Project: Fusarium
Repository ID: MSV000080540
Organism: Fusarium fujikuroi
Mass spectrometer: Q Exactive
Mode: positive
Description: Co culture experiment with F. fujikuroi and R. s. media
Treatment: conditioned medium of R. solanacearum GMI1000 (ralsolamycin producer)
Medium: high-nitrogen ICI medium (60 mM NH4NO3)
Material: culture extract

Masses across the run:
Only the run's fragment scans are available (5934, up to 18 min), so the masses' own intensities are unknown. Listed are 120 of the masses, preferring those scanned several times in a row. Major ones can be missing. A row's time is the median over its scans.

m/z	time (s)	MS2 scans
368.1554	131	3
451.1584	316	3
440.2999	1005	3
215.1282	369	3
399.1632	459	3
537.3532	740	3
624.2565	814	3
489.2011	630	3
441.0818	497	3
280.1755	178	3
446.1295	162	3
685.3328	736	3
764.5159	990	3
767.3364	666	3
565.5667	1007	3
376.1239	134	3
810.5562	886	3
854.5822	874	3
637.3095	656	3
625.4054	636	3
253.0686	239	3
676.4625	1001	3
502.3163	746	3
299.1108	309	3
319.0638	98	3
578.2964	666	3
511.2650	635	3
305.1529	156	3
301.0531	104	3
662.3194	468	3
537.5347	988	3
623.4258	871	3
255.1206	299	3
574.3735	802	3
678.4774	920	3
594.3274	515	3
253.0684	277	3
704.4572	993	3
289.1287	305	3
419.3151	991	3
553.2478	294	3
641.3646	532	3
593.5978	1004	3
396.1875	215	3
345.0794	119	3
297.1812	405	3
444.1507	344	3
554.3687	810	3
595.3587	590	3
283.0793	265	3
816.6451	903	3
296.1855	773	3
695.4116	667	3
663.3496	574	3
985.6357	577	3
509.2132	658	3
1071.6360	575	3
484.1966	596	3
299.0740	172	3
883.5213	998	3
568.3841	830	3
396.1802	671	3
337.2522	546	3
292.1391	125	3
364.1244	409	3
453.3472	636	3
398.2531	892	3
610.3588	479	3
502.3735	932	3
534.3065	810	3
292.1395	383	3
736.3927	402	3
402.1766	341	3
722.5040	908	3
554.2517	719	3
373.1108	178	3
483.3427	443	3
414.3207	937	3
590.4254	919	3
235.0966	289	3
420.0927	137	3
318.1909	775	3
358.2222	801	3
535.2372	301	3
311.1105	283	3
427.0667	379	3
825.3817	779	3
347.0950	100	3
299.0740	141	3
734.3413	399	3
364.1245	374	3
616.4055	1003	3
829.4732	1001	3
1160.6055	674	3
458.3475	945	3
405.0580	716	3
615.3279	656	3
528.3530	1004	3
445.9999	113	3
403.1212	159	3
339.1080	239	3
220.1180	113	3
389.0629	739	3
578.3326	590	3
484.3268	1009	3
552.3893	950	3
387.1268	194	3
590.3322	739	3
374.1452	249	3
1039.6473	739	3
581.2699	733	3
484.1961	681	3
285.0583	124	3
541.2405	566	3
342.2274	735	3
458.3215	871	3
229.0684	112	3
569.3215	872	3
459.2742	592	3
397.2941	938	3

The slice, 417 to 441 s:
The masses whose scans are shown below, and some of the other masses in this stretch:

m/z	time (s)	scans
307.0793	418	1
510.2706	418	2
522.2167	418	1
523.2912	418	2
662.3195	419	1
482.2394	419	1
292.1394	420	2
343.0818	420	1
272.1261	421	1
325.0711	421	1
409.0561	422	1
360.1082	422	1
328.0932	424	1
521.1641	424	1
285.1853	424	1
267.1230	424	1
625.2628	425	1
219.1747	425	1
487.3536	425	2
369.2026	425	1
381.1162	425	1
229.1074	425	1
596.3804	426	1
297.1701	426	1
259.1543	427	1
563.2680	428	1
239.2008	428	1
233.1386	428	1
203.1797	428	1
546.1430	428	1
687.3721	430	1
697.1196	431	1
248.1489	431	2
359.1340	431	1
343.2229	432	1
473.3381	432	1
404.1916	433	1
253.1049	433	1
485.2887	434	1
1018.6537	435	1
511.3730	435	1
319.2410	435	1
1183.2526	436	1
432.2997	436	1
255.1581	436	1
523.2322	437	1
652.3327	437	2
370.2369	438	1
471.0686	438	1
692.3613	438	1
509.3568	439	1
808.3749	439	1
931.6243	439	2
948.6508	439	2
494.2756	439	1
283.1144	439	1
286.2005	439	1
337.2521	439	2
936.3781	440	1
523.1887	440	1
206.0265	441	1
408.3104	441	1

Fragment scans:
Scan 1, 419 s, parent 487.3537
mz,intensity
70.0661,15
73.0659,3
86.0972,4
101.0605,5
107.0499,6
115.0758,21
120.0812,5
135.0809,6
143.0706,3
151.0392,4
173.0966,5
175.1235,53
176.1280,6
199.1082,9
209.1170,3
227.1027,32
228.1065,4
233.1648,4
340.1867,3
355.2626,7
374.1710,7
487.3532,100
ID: Candidate ion formulas, none certain: C29H47N2O4+ 0.11. By mass alone: 135.0809 C9H11O+, 120.0812 C8H10N+, 115.0758 C6H11O2+, 107.0499 C7H7O+, 101.0605 C5H9O2+, 86.0972 C5H12N+.

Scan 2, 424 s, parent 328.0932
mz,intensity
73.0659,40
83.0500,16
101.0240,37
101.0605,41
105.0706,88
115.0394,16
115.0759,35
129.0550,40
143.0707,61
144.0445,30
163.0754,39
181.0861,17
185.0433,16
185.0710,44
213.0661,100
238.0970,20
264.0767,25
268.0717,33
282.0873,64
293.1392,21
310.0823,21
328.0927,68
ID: Likely formula C16H13N3O5 ([M+H]+, ion C16H14N3O5+).
Peak assignments:
- m/z 328.0927 C16H14N3O5+ precursor
- m/z 310.0823 C16H12N3O4+ loss of H2O
- m/z 282.0873 C15H12N3O3+ loss of CH2O2
- m/z 268.0717 C14H10N3O3+ loss of C2H4O2
- m/z 264.0767 C15H10N3O2+ loss of CH2O2 + H2O
- m/z 213.0661 C12H9N2O2+
- m/z 185.0710 C11H9N2O+
- m/z 185.0433 C6H7N3O4+•
- m/z 163.0754 C10H11O2+
- m/z 144.0445 C9H6NO+
- m/z 129.0550 C6H9O3+
- m/z 115.0394 C5H7O3+
- m/z 105.0706 C8H9+
- m/z 101.0240 C4H5O3+
- m/z 83.0500 C5H7O+

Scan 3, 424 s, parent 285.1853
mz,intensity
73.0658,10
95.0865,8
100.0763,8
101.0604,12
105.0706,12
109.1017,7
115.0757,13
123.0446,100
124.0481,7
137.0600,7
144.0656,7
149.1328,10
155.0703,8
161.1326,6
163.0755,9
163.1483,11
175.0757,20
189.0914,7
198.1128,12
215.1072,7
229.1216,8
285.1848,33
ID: Best ion formula, uncertain: C19H25O2+. A better scan would help confirm this.
Peak assignments:
- m/z 285.1848 C19H25O2+ precursor
- m/z 215.1072 C14H15O2+ loss of C5H10
- m/z 189.0914 C12H13O2+ loss of C7H12
- m/z 175.0757 C11H11O2+
- m/z 163.1483 C12H19+
- m/z 163.0755 C10H11O2+
- m/z 161.1326 C12H17+
- m/z 149.1328 C11H17+
- m/z 137.0600 C8H9O2+
- m/z 123.0446 C7H7O2+
- m/z 115.0757 C6H11O2+
- m/z 109.1017 C8H13+
- m/z 105.0706 C8H9+
- m/z 101.0604 C5H9O2+
- m/z 95.0865 C7H11+
- m/z 73.0658 C4H9O+

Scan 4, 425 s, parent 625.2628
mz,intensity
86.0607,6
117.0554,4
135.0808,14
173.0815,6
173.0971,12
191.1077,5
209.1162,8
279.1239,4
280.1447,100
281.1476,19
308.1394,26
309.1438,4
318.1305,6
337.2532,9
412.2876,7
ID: By mass alone: 173.0815 C8H13O4+, 135.0808 C9H11O+, 86.0607 C4H8NO+.

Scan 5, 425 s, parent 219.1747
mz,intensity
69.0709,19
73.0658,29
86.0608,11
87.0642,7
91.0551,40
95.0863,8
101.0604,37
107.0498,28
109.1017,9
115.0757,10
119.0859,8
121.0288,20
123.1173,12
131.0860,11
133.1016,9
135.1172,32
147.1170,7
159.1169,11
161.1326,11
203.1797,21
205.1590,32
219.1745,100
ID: Best ion formula, uncertain: C15H23O+.
Peak assignments:
- m/z 219.1745 C15H23O+ precursor
- m/z 205.1590 C14H21O+ loss of CH2
- m/z 161.1326 C12H17+ loss of C3H6O
- m/z 159.1169 C12H15+ loss of C3H8O
- m/z 147.1170 C11H15+ loss of C4H8O
- m/z 135.1172 C10H15+ loss of C5H8O
- m/z 133.1016 C10H13+ loss of C5H10O
- m/z 131.0860 C10H11+ loss of C5H12O
- m/z 123.1173 C9H15+ loss of C6H8O
- m/z 119.0859 C9H11+
- m/z 109.1017 C8H13+
- m/z 107.0498 C7H7O+
- m/z 95.0863 C7H11+
- m/z 91.0551 C7H7+
- m/z 73.0658 C4H9O+
- m/z 69.0709 C5H9+

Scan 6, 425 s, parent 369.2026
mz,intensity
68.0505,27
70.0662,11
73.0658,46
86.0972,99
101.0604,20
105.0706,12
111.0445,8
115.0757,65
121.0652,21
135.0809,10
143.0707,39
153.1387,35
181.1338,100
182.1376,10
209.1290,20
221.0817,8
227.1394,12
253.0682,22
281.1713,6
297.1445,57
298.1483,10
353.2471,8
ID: Candidate ion formulas, none certain: C18H29N2O6+ 0.09. By mass alone: 153.1387 C9H17N2+, 135.0809 C9H11O+, 121.0652 C8H9O+, 115.0757 C6H11O2+, 111.0445 C6H7O2+, 105.0706 C8H9+, 101.0604 C5H9O2+, 86.0972 C5H12N+.

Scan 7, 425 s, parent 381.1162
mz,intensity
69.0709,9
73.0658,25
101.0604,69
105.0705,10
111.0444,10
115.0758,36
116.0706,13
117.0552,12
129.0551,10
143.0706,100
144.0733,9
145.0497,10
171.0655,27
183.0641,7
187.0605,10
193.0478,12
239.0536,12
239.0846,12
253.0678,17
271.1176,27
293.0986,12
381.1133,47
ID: By mass alone: 129.0551 C6H9O3+, 117.0552 C5H9O3+, 116.0706 C5H10NO2+, 115.0758 C6H11O2+, 111.0444 C6H7O2+, 105.0705 C8H9+, 101.0604 C5H9O2+.

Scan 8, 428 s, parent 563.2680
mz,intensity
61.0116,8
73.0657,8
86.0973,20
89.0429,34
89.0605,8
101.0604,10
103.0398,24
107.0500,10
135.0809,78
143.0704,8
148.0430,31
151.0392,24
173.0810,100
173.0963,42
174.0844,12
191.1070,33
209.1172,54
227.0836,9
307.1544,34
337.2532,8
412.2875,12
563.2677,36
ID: By mass alone: 135.0809 C9H11O+, 107.0500 C7H7O+, 103.0398 C4H7O3+, 101.0604 C5H9O2+, 89.0605 C4H9O2+, 86.0973 C5H12N+, 73.0657 C4H9O+.

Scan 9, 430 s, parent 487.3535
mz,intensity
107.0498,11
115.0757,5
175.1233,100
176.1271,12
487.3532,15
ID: Candidate ion formulas, none certain: C29H47N2O4+ 0.42. By mass alone: 115.0757 C6H11O2+, 107.0498 C7H7O+.

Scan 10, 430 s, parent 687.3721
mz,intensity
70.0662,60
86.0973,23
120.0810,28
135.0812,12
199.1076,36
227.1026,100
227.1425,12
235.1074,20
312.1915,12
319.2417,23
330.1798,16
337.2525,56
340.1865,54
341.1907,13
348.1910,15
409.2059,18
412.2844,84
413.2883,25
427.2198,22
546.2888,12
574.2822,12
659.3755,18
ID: By mass alone: 135.0812 C9H11O+, 120.0810 C8H10N+, 86.0973 C5H12N+.

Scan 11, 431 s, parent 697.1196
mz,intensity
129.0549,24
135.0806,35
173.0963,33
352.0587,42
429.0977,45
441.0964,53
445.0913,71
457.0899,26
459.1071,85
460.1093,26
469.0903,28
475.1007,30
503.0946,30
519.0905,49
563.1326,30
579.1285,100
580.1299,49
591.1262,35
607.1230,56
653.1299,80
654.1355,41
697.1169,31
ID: By mass alone: 129.0549 C6H9O3+.

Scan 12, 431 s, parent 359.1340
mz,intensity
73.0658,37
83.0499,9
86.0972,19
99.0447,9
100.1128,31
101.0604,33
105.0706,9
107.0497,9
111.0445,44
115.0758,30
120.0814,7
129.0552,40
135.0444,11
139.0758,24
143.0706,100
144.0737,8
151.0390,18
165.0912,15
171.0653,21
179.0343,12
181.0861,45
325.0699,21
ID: By mass alone: 129.0552 C6H9O3+, 120.0814 C8H10N+, 115.0758 C6H11O2+, 111.0445 C6H7O2+, 107.0497 C7H7O+, 105.0706 C8H9+, 101.0604 C5H9O2+, 100.1128 C6H14N+, 99.0447 C5H7O2+, 86.0972 C5H12N+, 83.0499 C5H7O+.

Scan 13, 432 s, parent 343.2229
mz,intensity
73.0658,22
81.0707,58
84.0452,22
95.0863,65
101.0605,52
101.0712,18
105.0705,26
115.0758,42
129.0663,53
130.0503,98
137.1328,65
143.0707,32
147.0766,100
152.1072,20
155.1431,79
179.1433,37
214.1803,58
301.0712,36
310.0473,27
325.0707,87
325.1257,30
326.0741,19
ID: Mass differences fit C5H7NO3 to 214.1803. By mass alone: 147.0766 C5H11N2O3+, 137.1328 C10H17+, 130.0503 C5H8NO3+, 129.0663 C5H9N2O2+, 115.0758 C6H11O2+, 105.0705 C8H9+, 101.0712 C4H9N2O+, 101.0605 C5H9O2+, 95.0863 C7H11+, 84.0452 C4H6NO+, 81.0707 C6H9+.

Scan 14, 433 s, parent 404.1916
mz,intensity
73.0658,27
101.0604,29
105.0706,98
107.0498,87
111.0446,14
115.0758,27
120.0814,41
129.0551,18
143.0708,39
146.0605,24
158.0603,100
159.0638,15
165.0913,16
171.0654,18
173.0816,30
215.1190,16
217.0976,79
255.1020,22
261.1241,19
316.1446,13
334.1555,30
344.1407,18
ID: By mass alone: 173.0816 C8H13O4+, 129.0551 C6H9O3+, 120.0814 C8H10N+, 115.0758 C6H11O2+, 111.0446 C6H7O2+, 107.0498 C7H7O+, 105.0706 C8H9+, 101.0604 C5H9O2+.

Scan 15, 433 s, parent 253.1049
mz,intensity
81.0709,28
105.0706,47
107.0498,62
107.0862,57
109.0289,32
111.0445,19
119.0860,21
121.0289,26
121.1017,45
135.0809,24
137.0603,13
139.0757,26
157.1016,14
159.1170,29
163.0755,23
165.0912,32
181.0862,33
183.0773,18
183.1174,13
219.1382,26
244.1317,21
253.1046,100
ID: By mass alone: 121.1017 C9H13+, 111.0445 C6H7O2+, 107.0862 C8H11+.

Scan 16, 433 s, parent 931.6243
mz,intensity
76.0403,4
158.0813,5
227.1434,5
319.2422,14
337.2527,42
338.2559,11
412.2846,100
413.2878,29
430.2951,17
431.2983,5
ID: The ion is C52H87N2O12+.
Peak assignments:
- m/z 430.2951 C26H40NO4+
- m/z 412.2846 C26H38NO3+
- m/z 337.2527 C24H33O+
- m/z 319.2422 C24H31+
- m/z 227.1434 C16H19O+
- m/z 158.0813 C7H12NO3+
- m/z 76.0403 C2H6NO2+

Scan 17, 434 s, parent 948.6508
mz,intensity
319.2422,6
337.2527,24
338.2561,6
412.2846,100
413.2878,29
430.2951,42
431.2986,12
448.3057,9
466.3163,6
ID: Likely glycocholic acid, CC(CCC(=O)NCC(=O)O)C1CCC2C3C(O)CC4CC(O)CCC4(C)C3CC(O)C12C or a close isomer (C26H43NO6, [2M+NH4]+). Class: Steroids and steroid derivatives. Another ion of the same compound would help confirm this.
Peak assignments:
- m/z 466.3163 C26H44NO6+
- m/z 448.3057 C26H42NO5+
- m/z 430.2951 C26H40NO4+
- m/z 412.2846 C26H38NO3+
- m/z 319.2422 C24H31+

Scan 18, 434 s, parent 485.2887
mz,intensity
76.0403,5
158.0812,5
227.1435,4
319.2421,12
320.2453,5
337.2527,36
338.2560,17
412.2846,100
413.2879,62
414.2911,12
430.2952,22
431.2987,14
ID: Best ion formula, uncertain: C27H42NaO6+. Another ion of the same compound would help confirm this.
Peak assignments:
- m/z 412.2846 C23H40O6+•
- m/z 227.1435 C16H19O+

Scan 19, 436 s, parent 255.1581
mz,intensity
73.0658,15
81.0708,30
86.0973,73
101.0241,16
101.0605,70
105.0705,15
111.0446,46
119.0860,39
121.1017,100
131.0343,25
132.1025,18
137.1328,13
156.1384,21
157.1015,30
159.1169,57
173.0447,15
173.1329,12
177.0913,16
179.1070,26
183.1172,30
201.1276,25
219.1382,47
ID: Mass differences fit 2 H2O to 219.1382, 3 H2O to 201.1276. By mass alone: 137.1328 C10H17+, 132.1025 C6H14NO2+, 121.1017 C9H13+, 119.0860 C9H11+, 111.0446 C6H7O2+, 105.0705 C8H9+, 101.0605 C5H9O2+, 101.0241 C4H5O3+, 86.0973 C5H12N+, 81.0708 C6H9+.

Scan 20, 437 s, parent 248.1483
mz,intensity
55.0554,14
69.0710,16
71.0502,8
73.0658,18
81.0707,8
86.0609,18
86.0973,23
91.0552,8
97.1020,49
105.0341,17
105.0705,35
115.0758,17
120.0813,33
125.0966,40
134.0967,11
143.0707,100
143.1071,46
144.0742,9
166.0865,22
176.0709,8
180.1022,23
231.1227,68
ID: Best ion formula, uncertain: C11H22NO5+.
Peak assignments:
- m/z 231.1227 C11H19O5+ loss of NH3
- m/z 180.1022 C10H14NO2+
- m/z 166.0865 C9H12NO2+
- m/z 143.1071 C8H15O2+
- m/z 125.0966 C8H13O+
- m/z 115.0758 C6H11O2+
- m/z 105.0705 C8H9+
- m/z 105.0341 C7H5O+
- m/z 97.1020 C7H13+
- m/z 91.0552 C7H7+
- m/z 81.0707 C6H9+
- m/z 73.0658 C4H9O+
- m/z 71.0502 C4H7O+
- m/z 69.0710 C5H9+
- m/z 55.0554 C4H7+

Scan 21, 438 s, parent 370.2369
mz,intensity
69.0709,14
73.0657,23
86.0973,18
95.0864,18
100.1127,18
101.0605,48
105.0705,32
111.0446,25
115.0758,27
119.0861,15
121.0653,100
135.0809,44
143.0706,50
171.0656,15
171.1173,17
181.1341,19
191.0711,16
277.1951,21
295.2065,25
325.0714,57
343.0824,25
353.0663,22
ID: Best ion formula, uncertain: C23H32NO3+.
Peak assignments:
- m/z 295.2065 C21H27O+ loss of C2H5NO2
- m/z 277.1951 C21H25+ loss of C2H7NO3
- m/z 191.0711 C11H11O3+
- m/z 171.1173 C13H15+
- m/z 135.0809 C9H11O+
- m/z 121.0653 C8H9O+
- m/z 119.0861 C9H11+
- m/z 115.0758 C6H11O2+
- m/z 111.0446 C6H7O2+
- m/z 105.0705 C8H9+
- m/z 101.0605 C5H9O2+
- m/z 100.1127 C6H14N+
- m/z 95.0864 C7H11+
- m/z 86.0973 C5H12N+
- m/z 73.0657 C4H9O+
- m/z 69.0709 C5H9+

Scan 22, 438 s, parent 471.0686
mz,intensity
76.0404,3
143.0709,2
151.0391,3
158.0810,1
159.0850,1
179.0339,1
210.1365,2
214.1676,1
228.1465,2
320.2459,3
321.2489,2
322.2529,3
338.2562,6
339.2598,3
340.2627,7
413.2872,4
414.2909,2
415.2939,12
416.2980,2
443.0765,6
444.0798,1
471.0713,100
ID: Mass differences fit CO to 443.0765.

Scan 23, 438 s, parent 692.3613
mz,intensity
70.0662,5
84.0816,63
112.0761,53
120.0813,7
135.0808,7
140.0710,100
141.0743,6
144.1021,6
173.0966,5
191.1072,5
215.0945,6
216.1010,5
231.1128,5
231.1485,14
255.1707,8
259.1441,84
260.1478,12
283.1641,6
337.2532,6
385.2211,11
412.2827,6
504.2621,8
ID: By mass alone: 140.0710 C7H10NO2+, 135.0808 C9H11O+, 120.0813 C8H10N+, 112.0761 C6H10NO+, 84.0816 C5H10N+.

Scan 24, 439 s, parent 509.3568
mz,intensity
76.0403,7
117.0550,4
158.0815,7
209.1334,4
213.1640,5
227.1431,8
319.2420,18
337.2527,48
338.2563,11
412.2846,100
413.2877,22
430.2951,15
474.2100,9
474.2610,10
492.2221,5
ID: By mass alone: 158.0815 C7H12NO3+, 76.0403 C2H6NO2+.

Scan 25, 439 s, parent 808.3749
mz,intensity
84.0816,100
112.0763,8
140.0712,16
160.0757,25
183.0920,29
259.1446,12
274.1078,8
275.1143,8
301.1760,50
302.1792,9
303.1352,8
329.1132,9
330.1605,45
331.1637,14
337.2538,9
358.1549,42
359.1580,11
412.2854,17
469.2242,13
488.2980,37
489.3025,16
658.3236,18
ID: By mass alone: 140.0712 C7H10NO2+, 112.0763 C6H10NO+, 84.0816 C5H10N+.

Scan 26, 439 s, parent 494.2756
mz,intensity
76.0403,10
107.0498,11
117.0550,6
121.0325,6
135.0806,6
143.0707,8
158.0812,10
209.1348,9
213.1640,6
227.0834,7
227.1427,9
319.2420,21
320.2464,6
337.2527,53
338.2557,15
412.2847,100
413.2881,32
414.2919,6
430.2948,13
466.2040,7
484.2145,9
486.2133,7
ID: By mass alone: 117.0550 C5H9O3+, 107.0498 C7H7O+.

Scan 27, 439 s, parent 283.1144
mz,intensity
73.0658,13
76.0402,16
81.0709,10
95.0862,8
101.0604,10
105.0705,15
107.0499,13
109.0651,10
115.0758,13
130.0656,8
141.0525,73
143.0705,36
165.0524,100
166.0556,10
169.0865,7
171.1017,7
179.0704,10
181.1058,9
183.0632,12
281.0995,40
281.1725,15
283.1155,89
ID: Likely formula C12H20O6 ([M+Na]+, ion C12H20NaO6+).
Peak assignments:
- m/z 283.1155 C12H20NaO6+ precursor
- m/z 183.0632 C7H12NaO4+
- m/z 179.0704 C10H11O3+
- m/z 171.1017 C9H15O3+
- m/z 169.0865 C9H13O3+
- m/z 165.0524 C7H10NaO3+
- m/z 141.0525 C5H10NaO3+
- m/z 115.0758 C6H11O2+
- m/z 109.0651 C7H9O+
- m/z 107.0499 C7H7O+
- m/z 105.0705 C8H9+
- m/z 101.0604 C5H9O2+
- m/z 95.0862 C7H11+
- m/z 81.0709 C6H9+
- m/z 73.0658 C4H9O+

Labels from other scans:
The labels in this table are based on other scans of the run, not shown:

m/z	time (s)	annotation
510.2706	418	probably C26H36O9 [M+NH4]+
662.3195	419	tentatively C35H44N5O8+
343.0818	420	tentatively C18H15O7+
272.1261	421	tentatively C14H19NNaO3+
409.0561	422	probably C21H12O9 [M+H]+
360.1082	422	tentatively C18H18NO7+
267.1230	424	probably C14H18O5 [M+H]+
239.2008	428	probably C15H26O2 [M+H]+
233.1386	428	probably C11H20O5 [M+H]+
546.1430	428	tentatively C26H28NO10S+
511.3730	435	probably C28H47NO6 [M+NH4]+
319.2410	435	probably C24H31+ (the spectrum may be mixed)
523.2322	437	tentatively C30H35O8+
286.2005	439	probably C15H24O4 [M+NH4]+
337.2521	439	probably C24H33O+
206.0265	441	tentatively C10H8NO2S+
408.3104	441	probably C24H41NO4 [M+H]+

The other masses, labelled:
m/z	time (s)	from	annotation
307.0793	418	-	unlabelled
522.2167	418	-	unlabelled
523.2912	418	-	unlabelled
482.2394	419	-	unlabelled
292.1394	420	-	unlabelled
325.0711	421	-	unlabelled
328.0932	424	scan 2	probably C16H13N3O5 [M+H]+
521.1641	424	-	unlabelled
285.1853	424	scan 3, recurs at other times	tentatively C19H25O2+ (perhaps background, or a peak's tail)
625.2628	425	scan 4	unlabelled
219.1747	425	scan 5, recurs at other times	tentatively C15H23O+ (perhaps background, or a peak's tail)
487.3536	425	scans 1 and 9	unlabelled
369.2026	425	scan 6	unlabelled
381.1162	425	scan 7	unlabelled
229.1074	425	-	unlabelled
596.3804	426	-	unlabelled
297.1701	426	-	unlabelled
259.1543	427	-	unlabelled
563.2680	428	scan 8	unlabelled
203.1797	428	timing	probably [M+H-2H2O]+ of the molecule that gives 239.2008 (C15H26O2)
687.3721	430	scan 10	unlabelled
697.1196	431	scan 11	unlabelled
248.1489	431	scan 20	tentatively C11H22NO5+
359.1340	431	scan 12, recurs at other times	unlabelled (perhaps background, or a peak's tail)
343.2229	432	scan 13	unlabelled
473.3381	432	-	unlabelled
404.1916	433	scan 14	unlabelled
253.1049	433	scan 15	unlabelled
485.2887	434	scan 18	tentatively C27H42NaO6+
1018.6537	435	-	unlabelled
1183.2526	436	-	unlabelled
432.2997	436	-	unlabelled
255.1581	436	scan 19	unlabelled
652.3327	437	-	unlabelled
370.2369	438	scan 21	tentatively C23H32NO3+
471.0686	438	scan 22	unlabelled
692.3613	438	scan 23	unlabelled
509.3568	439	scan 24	unlabelled
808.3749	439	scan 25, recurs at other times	unlabelled (perhaps background, or a peak's tail)
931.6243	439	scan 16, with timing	probably [2M+H]+ of the molecule that gives 948.6508 (likely glycocholic acid or an isomer)
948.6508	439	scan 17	likely glycocholic acid or an isomer, C26H43NO6 [2M+NH4]+
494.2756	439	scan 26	unlabelled
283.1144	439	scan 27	probably C12H20O6 [M+Na]+
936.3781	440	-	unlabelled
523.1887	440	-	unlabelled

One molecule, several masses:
- At 428 s, 2 masses probably come from one molecule, C15H26O2: 239.2008 [M+H]+ and 203.1797 [M+H-2H2O]+.
- At 439 s, 2 masses probably come from one molecule, likely glycocholic acid or an isomer (C26H43NO6): 948.6508 [2M+NH4]+ and 931.6243 [2M+H]+.